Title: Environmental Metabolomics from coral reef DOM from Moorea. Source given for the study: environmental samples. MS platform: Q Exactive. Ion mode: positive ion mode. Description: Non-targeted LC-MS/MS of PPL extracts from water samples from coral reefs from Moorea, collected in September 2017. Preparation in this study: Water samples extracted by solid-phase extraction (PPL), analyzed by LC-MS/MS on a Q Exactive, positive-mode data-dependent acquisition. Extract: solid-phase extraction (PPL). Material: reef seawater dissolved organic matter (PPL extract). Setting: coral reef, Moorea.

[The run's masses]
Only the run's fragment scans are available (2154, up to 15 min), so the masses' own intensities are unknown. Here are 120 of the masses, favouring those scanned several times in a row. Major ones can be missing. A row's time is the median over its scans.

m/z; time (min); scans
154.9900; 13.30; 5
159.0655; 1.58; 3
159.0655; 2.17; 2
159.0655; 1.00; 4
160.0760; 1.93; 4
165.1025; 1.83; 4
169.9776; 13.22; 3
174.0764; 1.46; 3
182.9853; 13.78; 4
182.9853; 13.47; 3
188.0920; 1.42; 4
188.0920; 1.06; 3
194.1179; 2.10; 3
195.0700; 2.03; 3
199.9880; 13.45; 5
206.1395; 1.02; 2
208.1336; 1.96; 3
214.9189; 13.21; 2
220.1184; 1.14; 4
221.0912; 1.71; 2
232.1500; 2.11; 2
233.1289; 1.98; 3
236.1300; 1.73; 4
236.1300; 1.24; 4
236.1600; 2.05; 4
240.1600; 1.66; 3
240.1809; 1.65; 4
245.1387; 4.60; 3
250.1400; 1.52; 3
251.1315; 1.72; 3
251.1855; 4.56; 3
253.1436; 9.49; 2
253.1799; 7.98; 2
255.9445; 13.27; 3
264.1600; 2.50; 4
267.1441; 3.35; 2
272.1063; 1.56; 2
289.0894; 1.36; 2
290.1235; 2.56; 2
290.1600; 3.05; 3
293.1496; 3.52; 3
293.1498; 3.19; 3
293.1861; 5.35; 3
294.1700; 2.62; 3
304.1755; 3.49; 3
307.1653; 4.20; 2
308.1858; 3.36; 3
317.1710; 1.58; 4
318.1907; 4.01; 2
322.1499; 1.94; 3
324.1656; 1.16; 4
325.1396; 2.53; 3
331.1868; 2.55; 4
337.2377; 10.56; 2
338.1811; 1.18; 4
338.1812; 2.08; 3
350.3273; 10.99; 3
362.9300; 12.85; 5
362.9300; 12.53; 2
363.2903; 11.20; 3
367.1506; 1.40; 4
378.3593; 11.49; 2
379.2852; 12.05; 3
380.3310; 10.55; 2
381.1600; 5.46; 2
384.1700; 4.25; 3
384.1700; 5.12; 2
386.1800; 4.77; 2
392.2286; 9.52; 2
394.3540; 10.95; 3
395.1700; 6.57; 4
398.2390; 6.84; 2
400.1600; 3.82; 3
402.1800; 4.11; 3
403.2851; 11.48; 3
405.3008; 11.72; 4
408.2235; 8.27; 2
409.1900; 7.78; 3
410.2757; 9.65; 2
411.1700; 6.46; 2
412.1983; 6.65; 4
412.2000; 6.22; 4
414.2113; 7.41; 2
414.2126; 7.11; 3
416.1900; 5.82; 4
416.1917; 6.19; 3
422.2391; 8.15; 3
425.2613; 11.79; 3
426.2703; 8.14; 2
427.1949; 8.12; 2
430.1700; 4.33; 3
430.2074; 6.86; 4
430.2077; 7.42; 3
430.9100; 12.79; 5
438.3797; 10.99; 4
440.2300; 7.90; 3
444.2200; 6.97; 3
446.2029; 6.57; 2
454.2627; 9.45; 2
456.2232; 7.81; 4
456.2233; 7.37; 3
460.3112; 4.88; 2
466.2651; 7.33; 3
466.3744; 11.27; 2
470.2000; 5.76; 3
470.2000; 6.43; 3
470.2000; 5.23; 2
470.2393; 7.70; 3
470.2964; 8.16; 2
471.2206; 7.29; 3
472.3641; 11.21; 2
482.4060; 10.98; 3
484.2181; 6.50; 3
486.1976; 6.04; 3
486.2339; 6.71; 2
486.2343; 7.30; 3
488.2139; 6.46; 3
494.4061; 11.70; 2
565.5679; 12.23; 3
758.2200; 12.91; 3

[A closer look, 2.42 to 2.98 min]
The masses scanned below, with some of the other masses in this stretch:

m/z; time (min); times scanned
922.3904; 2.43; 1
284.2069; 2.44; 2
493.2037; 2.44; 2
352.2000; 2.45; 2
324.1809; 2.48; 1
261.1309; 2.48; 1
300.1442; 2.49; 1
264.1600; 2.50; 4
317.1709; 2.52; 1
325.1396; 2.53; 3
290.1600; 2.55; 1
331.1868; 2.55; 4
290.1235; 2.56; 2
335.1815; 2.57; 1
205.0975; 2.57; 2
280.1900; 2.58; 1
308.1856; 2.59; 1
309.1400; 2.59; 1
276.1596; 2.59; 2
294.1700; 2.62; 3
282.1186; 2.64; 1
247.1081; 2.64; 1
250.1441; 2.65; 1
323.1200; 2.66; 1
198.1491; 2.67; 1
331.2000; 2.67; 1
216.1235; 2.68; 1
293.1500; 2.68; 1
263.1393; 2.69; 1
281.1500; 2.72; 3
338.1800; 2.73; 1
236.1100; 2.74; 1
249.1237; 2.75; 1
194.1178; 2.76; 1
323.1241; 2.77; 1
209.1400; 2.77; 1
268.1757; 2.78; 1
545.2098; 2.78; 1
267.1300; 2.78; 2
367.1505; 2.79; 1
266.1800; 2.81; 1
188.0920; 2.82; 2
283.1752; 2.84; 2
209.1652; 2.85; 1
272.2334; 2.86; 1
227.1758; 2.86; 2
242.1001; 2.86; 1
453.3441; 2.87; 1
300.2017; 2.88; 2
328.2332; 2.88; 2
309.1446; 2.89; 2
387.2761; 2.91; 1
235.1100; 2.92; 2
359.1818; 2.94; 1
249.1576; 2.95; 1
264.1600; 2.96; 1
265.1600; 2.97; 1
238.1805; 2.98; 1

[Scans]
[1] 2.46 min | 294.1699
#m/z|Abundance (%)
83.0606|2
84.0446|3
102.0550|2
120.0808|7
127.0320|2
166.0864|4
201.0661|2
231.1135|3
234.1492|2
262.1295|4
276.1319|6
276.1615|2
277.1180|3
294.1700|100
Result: Tentative composition C16H24NO4+. A better scan would help confirm this. Confidence 0.89.
Assigned peaks: 84.0446 C4H6NO+ | 102.0550 C4H8NO2+ | 120.0808 C8H10N+ | 166.0864 C9H12NO2+ | 234.1492 C14H20NO2+ | 294.1700 C16H24NO4+ precursor

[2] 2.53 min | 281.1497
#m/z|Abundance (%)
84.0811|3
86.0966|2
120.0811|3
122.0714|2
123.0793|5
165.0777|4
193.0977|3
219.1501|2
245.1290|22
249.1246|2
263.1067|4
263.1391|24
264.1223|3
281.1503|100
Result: Composition C14H21N2O4+; not identified further. Confidence 1.00.
Assigned peaks: 84.0811 C5H10N+ | 86.0966 C5H12N+ | 120.0811 C8H10N+ | 165.0777 C9H11NO2+• | 193.0977 C10H13N2O2+ | 219.1501 C13H19N2O+ | 245.1290 C14H17N2O2+ | 249.1246 C13H17N2O3+ | 263.1391 C14H19N2O3+ | 281.1503 C14H21N2O4+ precursor

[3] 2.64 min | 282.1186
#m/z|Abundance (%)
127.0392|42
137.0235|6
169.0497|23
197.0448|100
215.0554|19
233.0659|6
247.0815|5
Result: Likely formula C10H16O8 ([M+NH4]+, ion C10H20NO8+). Confidence 0.88.
Assigned peaks: 127.0392 C6H7O3+ | 137.0235 C7H5O3+ | 169.0497 C8H9O4+ | 197.0448 C9H9O5+ | 215.0554 C9H11O6+ | 233.0659 C9H13O7+ | 247.0815 C10H15O7+

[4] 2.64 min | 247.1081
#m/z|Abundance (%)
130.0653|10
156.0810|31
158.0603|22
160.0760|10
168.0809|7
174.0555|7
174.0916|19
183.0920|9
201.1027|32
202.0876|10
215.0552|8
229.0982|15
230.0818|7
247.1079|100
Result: Composition C13H15N2O3+; not identified further. Confidence 0.99.
Assigned peaks: 130.0653 C9H8N+ | 156.0810 C11H10N+ | 158.0603 C10H8NO+ | 160.0760 C10H10NO+ | 168.0809 C12H10N+ | 174.0555 C10H8NO2+ | 174.0916 C11H12NO+ | 183.0920 C12H11N2+ | 201.1027 C12H13N2O+ | 202.0876 C12H12NO2+ | 229.0982 C13H13N2O2+ | 230.0818 C13H12NO3+ | 247.1079 C13H15N2O3+ precursor

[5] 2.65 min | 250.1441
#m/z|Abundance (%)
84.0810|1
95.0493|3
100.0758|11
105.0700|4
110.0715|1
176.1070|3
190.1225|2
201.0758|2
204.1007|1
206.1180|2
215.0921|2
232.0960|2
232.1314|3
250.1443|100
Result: Composition C14H20NO3+; not identified further. Confidence 0.99.
Assigned peaks: 84.0810 C5H10N+ | 95.0493 C6H7O+ | 100.0758 C5H10NO+ | 105.0700 C8H9+ | 176.1070 C11H14NO+ | 190.1225 C12H16NO+ | 206.1180 C12H16NO2+ | 250.1443 C14H20NO3+ precursor

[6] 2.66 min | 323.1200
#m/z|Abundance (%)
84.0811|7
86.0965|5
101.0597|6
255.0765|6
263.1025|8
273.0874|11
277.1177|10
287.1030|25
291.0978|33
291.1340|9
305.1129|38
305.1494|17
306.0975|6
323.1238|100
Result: Low-mass fragments fit 101.0597 C5H9O2+, 86.0965 C5H12N+, 84.0811 C5H10N+. Possible markers: 84.0811 (lysine or pipecolate immonium).

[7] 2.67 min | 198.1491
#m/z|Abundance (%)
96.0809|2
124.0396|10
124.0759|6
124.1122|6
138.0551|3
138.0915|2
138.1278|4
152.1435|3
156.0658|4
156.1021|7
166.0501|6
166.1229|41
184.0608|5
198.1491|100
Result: Composition C11H20NO2+; not identified further. Confidence 1.00.
Assigned peaks: 96.0809 C6H10N+ | 124.0759 C7H10NO+ | 124.1122 C8H14N+ | 138.0915 C8H12NO+ | 138.1278 C9H16N+ | 152.1435 C10H18N+ | 156.1021 C8H14NO2+ | 166.1229 C10H16NO+ | 198.1491 C11H20NO2+ precursor

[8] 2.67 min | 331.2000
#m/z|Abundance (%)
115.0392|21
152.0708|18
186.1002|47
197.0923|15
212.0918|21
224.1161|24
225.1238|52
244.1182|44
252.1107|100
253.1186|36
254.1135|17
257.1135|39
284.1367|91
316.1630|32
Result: Low-mass fragments fit 152.0708 C8H10NO2+, 115.0392 C5H7O3+.

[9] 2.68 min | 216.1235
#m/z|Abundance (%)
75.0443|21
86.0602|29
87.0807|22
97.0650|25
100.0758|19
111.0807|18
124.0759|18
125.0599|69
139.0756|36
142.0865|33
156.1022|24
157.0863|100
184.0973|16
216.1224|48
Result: Composition C10H18NO4+; not identified further. Confidence 1.00.
Assigned peaks: 75.0443 C3H7O2+ | 86.0602 C4H8NO+ | 87.0807 C5H11O+ | 97.0650 C6H9O+ | 100.0758 C5H10NO+ | 111.0807 C7H11O+ | 124.0759 C7H10NO+ | 125.0599 C7H9O2+ | 139.0756 C8H11O2+ | 142.0865 C7H12NO2+ | 156.1022 C8H14NO2+ | 157.0863 C8H13O3+ | 184.0973 C9H14NO3+ | 216.1224 C10H18NO4+ precursor

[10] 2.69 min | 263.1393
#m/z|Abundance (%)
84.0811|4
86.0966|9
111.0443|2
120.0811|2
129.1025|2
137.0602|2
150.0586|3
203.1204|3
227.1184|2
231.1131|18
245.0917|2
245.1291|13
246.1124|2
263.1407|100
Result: Composition C14H19N2O3+; not identified further. Confidence 0.99.
Assigned peaks: 84.0811 C5H10N+ | 86.0966 C5H12N+ | 111.0443 C6H7O2+ | 120.0811 C8H10N+ | 129.1025 C6H13N2O+ | 137.0602 C8H9O2+ | 227.1184 C14H15N2O+ | 231.1131 C13H15N2O2+ | 245.1291 C14H17N2O2+ | 246.1124 C14H16NO3+ | 263.1407 C14H19N2O3+ precursor

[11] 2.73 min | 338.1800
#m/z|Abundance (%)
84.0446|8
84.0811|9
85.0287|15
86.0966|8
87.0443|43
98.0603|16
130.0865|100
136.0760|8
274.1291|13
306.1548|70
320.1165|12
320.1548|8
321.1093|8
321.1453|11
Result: Neutral losses: CH4O to 306.1548. Low-mass fragments fit 136.0760 C8H10NO+, 130.0865 C6H12NO2+, 98.0603 C5H8NO+, 87.0443 C4H7O2+, 86.0966 C5H12N+, 85.0287 C4H5O2+, 84.0811 C5H10N+, 84.0446 C4H6NO+.

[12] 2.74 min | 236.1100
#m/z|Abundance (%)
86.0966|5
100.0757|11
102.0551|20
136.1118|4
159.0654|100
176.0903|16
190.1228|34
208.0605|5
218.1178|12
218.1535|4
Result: Low-mass fragments fit 100.0757 C5H10NO+, 86.0966 C5H12N+.

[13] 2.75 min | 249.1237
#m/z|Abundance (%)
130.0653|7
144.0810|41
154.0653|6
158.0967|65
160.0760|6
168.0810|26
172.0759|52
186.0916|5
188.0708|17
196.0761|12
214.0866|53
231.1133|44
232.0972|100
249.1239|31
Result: Composition C13H17N2O3+; not identified further. Confidence 1.00.
Assigned peaks: 130.0653 C9H8N+ | 144.0810 C10H10N+ | 154.0653 C11H8N+ | 158.0967 C11H12N+ | 160.0760 C10H10NO+ | 168.0810 C12H10N+ | 172.0759 C11H10NO+ | 186.0916 C12H12NO+ | 188.0708 C11H10NO2+ | 196.0761 C13H10NO+ | 214.0866 C13H12NO2+ | 231.1133 C13H15N2O2+ | 232.0972 C13H14NO3+ | 249.1239 C13H17N2O3+ precursor

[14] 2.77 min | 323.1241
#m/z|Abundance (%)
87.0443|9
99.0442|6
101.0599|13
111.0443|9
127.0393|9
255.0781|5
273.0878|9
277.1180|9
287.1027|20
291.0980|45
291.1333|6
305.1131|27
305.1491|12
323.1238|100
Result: Composition C15H19N2O6+; not identified further. Confidence 1.00.
Assigned peaks: 87.0443 C4H7O2+ | 99.0442 C5H7O2+ | 101.0599 C5H9O2+ | 111.0443 C6H7O2+ | 127.0393 C6H7O3+ | 273.0878 C14H13N2O4+ | 277.1180 C14H17N2O4+ | 287.1027 C15H15N2O4+ | 291.0980 C14H15N2O5+ | 305.1131 C15H17N2O5+ | 323.1238 C15H19N2O6+ precursor

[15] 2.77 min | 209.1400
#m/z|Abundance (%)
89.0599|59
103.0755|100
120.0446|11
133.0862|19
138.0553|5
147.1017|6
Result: Low-mass fragments fit 147.1017 C7H15O3+, 138.0553 C7H8NO2+, 133.0862 C6H13O3+, 103.0755 C5H11O2+, 89.0599 C4H9O2+. Possible markers: 133.0862 (polyethylene glycol unit), 89.0599 (polyethylene glycol unit).

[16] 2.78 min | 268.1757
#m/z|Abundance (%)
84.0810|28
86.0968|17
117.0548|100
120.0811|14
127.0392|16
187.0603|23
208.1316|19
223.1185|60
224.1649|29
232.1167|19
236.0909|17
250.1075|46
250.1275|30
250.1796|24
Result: Tentative composition C11H26NO6+. A better scan would help confirm this. Confidence 0.87.
Assigned peaks: 117.0548 C5H9O3+ | 127.0392 C6H7O3+ | 223.1185 C9H19O6+

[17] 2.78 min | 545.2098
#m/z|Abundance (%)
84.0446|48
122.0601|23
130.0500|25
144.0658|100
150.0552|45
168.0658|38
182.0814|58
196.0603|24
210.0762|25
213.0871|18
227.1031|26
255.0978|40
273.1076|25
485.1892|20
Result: Tentative composition C22H33N4O12+. Confidence 0.89.
Assigned peaks: 84.0446 C4H6NO+ | 122.0601 C7H8NO+ | 130.0500 C5H8NO3+ | 144.0658 C6H10NO3+ | 150.0552 C8H8NO2+ | 168.0658 C8H10NO3+ | 182.0814 C9H12NO3+ | 196.0603 C9H10NO4+ | 210.0762 C10H12NO4+ | 213.0871 C9H13N2O4+ | 227.1031 C10H15N2O4+ | 255.0978 C11H15N2O5+ | 273.1076 C11H17N2O6+ | 485.1892 C20H29N4O10+

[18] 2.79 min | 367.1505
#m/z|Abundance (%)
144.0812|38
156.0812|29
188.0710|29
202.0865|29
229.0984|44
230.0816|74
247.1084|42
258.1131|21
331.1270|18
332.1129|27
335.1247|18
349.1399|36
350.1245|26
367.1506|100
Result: [M+H]+ of C17H22N2O7; best candidate, uncertain: Tryptophan 2-C-mannoside, NC(Cc1c(C2OC(CO)C(O)C(O)C2O)[nH]c2ccccc12)C(=O)O. Confidence 0.57.
Ranked candidates for C17H22N2O7 [M+H]+: Tryptophan 2-C-mannoside, NC(Cc1c(C2OC(CO)C(O)C(O)C2O)[nH]c2ccccc12)C(=O)O (0.57) | O=C(O)C1Cc2c([nH]c3ccccc23)C(C(O)C(O)C(O)C(O)CO)N1 (0.10) | 1-beta-D-Glucopyranosyl-L-tryptophan, NC(Cc1cn(C2OC(CO)C(O)C(O)C2O)c2ccccc12)C(=O)O (0.06) | none of these (0.27)
Assigned peaks: 144.0812 C10H10N+ | 156.0812 C11H10N+ | 188.0710 C11H10NO2+ | 202.0865 C12H12NO2+ | 229.0984 C13H13N2O2+ | 230.0816 C13H12NO3+ | 247.1084 C13H15N2O3+ | 258.1131 C15H16NO3+ | 332.1129 C17H18NO6+ | 335.1247 C16H19N2O6+ | 349.1399 C17H21N2O6+ | 350.1245 C17H20NO7+ | 367.1506 C17H23N2O7+ precursor

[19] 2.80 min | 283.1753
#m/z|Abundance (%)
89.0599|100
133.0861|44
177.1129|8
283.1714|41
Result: [M+H]+ of C12H26O7, probably Hexaethylene glycol, OCCOCCOCCOCCOCCOCCO. Confidence 0.83. Likely class: Organooxygen compounds.
Ranked candidates for C12H26O7 [M+H]+: Hexaethylene glycol, OCCOCCOCCOCCOCCOCCO (0.83) | none of these (0.17)
Assigned peaks: 89.0599 C4H9O2+ (piece *CCOCCO) | 133.0861 C6H13O3+ (piece *CCOCCOCCO) | 177.1129 C8H17O4+ (piece *CCOCCOCCOCCO)

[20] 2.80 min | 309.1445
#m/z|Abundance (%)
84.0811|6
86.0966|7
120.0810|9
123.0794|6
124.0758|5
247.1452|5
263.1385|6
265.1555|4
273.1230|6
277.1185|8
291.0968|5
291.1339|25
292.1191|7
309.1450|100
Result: Likely formula C15H20N2O5 ([M+H]+, ion C15H21N2O5+). Confidence 0.94.
Assigned peaks: 84.0811 C5H10N+ | 86.0966 C5H12N+ | 120.0810 C8H10N+ | 124.0758 C7H10NO+ | 247.1452 C14H19N2O2+ | 263.1385 C14H19N2O3+ | 265.1555 C14H21N2O3+ | 273.1230 C15H17N2O3+ | 277.1185 C14H17N2O4+ | 291.1339 C15H19N2O4+ | 292.1191 C15H18NO5+ | 309.1450 C15H21N2O5+ precursor

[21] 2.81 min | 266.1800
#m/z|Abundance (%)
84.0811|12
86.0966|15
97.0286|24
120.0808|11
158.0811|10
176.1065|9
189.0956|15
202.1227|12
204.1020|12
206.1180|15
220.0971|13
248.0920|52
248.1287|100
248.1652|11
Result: Low-mass fragments fit 86.0966 C5H12N+.

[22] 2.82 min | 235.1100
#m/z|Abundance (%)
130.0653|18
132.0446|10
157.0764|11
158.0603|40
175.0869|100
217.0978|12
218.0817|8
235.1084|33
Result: Likely formula C12H14N2O3 ([M+H]+, ion C12H15N2O3+). Confidence 0.87.
Assigned peaks: 130.0653 C9H8N+ | 132.0446 C8H6NO+ | 157.0764 C10H9N2+ | 158.0603 C10H8NO+ | 175.0869 C10H11N2O+ | 217.0978 C12H13N2O2+ | 218.0817 C12H12NO3+ | 235.1084 C12H15N2O3+ precursor

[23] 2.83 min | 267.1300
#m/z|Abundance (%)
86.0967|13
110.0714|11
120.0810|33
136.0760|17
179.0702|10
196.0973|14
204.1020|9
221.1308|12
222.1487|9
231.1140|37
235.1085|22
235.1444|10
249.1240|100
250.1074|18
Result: Low-mass fragments fit 86.0967 C5H12N+.

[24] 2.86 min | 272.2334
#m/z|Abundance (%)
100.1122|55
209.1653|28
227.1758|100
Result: Neutral losses: C2H7N to 227.1758. Tentative formulas, best first: C14H30N3O2+ 0.83. Top candidate: [M+H]+ of C14H29N3O2. Assuming C14H30N3O2+: peaks explained: 227.1758 C12H23N2O2+, 209.1653 C12H21N2O+, 100.1122 C6H14N+.

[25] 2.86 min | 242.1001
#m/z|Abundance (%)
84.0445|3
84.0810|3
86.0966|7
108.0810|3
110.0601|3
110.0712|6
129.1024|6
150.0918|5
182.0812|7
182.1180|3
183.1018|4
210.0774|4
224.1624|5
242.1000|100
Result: Tentative composition C9H17NNaO5+. A better scan would help confirm this. Confidence 0.71.
Assigned peaks: 84.0445 C4H6NO+ | 84.0810 C5H10N+ | 86.0966 C5H12N+ | 108.0810 C7H10N+ | 110.0601 C6H8NO+ | 150.0918 C9H12NO+ | 182.0812 C9H12NO3+ | 242.1000 C9H17NNaO5+ precursor

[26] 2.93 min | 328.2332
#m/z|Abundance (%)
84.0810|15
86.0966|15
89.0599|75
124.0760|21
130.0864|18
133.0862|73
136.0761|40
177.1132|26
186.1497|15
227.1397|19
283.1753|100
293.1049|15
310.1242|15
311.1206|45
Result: Tentative composition C14H34NO7+. A better scan would help confirm this. Confidence 0.79.
Assigned peaks: 89.0599 C4H9O2+ | 133.0862 C6H13O3+ | 177.1132 C8H17O4+ | 283.1753 C12H27O7+

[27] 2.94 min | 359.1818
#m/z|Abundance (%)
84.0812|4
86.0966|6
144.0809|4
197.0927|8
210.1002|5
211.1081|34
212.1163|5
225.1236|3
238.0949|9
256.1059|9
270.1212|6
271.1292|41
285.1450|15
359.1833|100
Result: Likely formula C16H26N2O7 ([M+H]+, ion C16H27N2O7+). Confidence 0.74.
Assigned peaks: 84.0812 C5H10N+ | 86.0966 C5H12N+ | 144.0809 C10H10N+ | 197.0927 C9H13N2O3+ | 210.1002 C10H14N2O3+• | 211.1081 C10H15N2O3+ | 212.1163 C10H16N2O3+• | 225.1236 C11H17N2O3+ | 238.0949 C11H14N2O4+• | 256.1059 C11H16N2O5+• | 270.1212 C12H18N2O5+• | 271.1292 C12H19N2O5+ | 285.1450 C13H21N2O5+ | 359.1833 C16H27N2O7+ precursor

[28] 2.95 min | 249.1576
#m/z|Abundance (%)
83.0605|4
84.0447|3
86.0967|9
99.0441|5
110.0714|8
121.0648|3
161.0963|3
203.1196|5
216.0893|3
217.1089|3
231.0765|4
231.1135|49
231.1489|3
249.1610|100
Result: Low-mass fragments fit 99.0441 C5H7O2+, 86.0967 C5H12N+, 84.0447 C4H6NO+, 83.0605 C4H7N2+. Possible markers: 86.0967 (leucine or isoleucine immonium).

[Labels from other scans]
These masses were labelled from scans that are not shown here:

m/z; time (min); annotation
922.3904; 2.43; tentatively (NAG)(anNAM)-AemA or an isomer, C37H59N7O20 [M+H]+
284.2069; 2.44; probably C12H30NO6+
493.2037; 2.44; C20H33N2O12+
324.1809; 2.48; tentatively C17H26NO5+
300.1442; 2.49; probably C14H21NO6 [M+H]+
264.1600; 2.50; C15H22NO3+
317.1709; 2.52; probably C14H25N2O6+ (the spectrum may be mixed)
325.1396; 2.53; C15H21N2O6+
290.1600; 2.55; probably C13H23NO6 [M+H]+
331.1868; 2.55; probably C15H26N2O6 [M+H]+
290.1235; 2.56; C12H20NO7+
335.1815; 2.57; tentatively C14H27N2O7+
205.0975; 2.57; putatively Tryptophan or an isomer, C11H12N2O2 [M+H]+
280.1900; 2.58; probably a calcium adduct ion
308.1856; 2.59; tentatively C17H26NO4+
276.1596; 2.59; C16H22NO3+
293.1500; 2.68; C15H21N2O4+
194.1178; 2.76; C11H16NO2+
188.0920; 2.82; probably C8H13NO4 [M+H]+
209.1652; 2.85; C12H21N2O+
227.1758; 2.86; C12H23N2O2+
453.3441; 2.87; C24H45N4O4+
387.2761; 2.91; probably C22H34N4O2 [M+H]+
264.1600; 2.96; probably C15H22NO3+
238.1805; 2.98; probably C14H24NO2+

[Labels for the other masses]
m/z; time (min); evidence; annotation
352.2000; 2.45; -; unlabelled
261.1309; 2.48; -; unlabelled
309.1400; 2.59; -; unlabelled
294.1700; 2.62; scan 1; tentatively C16H24NO4+
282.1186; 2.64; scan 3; probably C10H16O8 [M+NH4]+
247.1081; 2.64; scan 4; C13H15N2O3+
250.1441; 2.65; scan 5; C14H20NO3+
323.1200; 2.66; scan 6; unlabelled
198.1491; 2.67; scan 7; C11H20NO2+
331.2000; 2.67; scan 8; unlabelled
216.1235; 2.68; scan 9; C10H18NO4+
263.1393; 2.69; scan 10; C14H19N2O3+
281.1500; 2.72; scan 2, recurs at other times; C14H21N2O4+ (perhaps background, or a peak's tail)
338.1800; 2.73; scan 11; unlabelled
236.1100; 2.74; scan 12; unlabelled
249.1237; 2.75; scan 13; C13H17N2O3+
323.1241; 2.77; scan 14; C15H19N2O6+
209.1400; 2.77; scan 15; unlabelled
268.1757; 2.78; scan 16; tentatively C11H26NO6+
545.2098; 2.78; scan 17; tentatively C22H33N4O12+
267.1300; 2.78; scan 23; unlabelled
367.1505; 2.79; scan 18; tentatively Tryptophan 2-C-mannoside, C17H22N2O7 [M+H]+
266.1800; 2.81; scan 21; unlabelled
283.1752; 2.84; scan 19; likely Hexaethylene glycol, C12H26O7 [M+H]+, usually a lab contaminant
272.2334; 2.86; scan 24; unlabelled
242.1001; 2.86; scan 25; tentatively C9H17NNaO5+
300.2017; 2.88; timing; probably [M+NH4]+ of the molecule that gives 283.1752 (likely Hexaethylene glycol), usually a lab contaminant
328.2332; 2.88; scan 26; tentatively C14H34NO7+
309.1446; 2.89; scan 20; probably C15H20N2O5 [M+H]+
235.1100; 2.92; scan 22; probably C12H14N2O3 [M+H]+
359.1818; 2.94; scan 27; probably C16H26N2O7 [M+H]+
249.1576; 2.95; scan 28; unlabelled
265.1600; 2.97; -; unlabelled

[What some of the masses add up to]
- At 2.84 min, 2 masses probably come from one molecule, likely Hexaethylene glycol (C12H26O7), usually a lab contaminant: 283.1752 [M+H]+ and 300.2017 [M+NH4]+.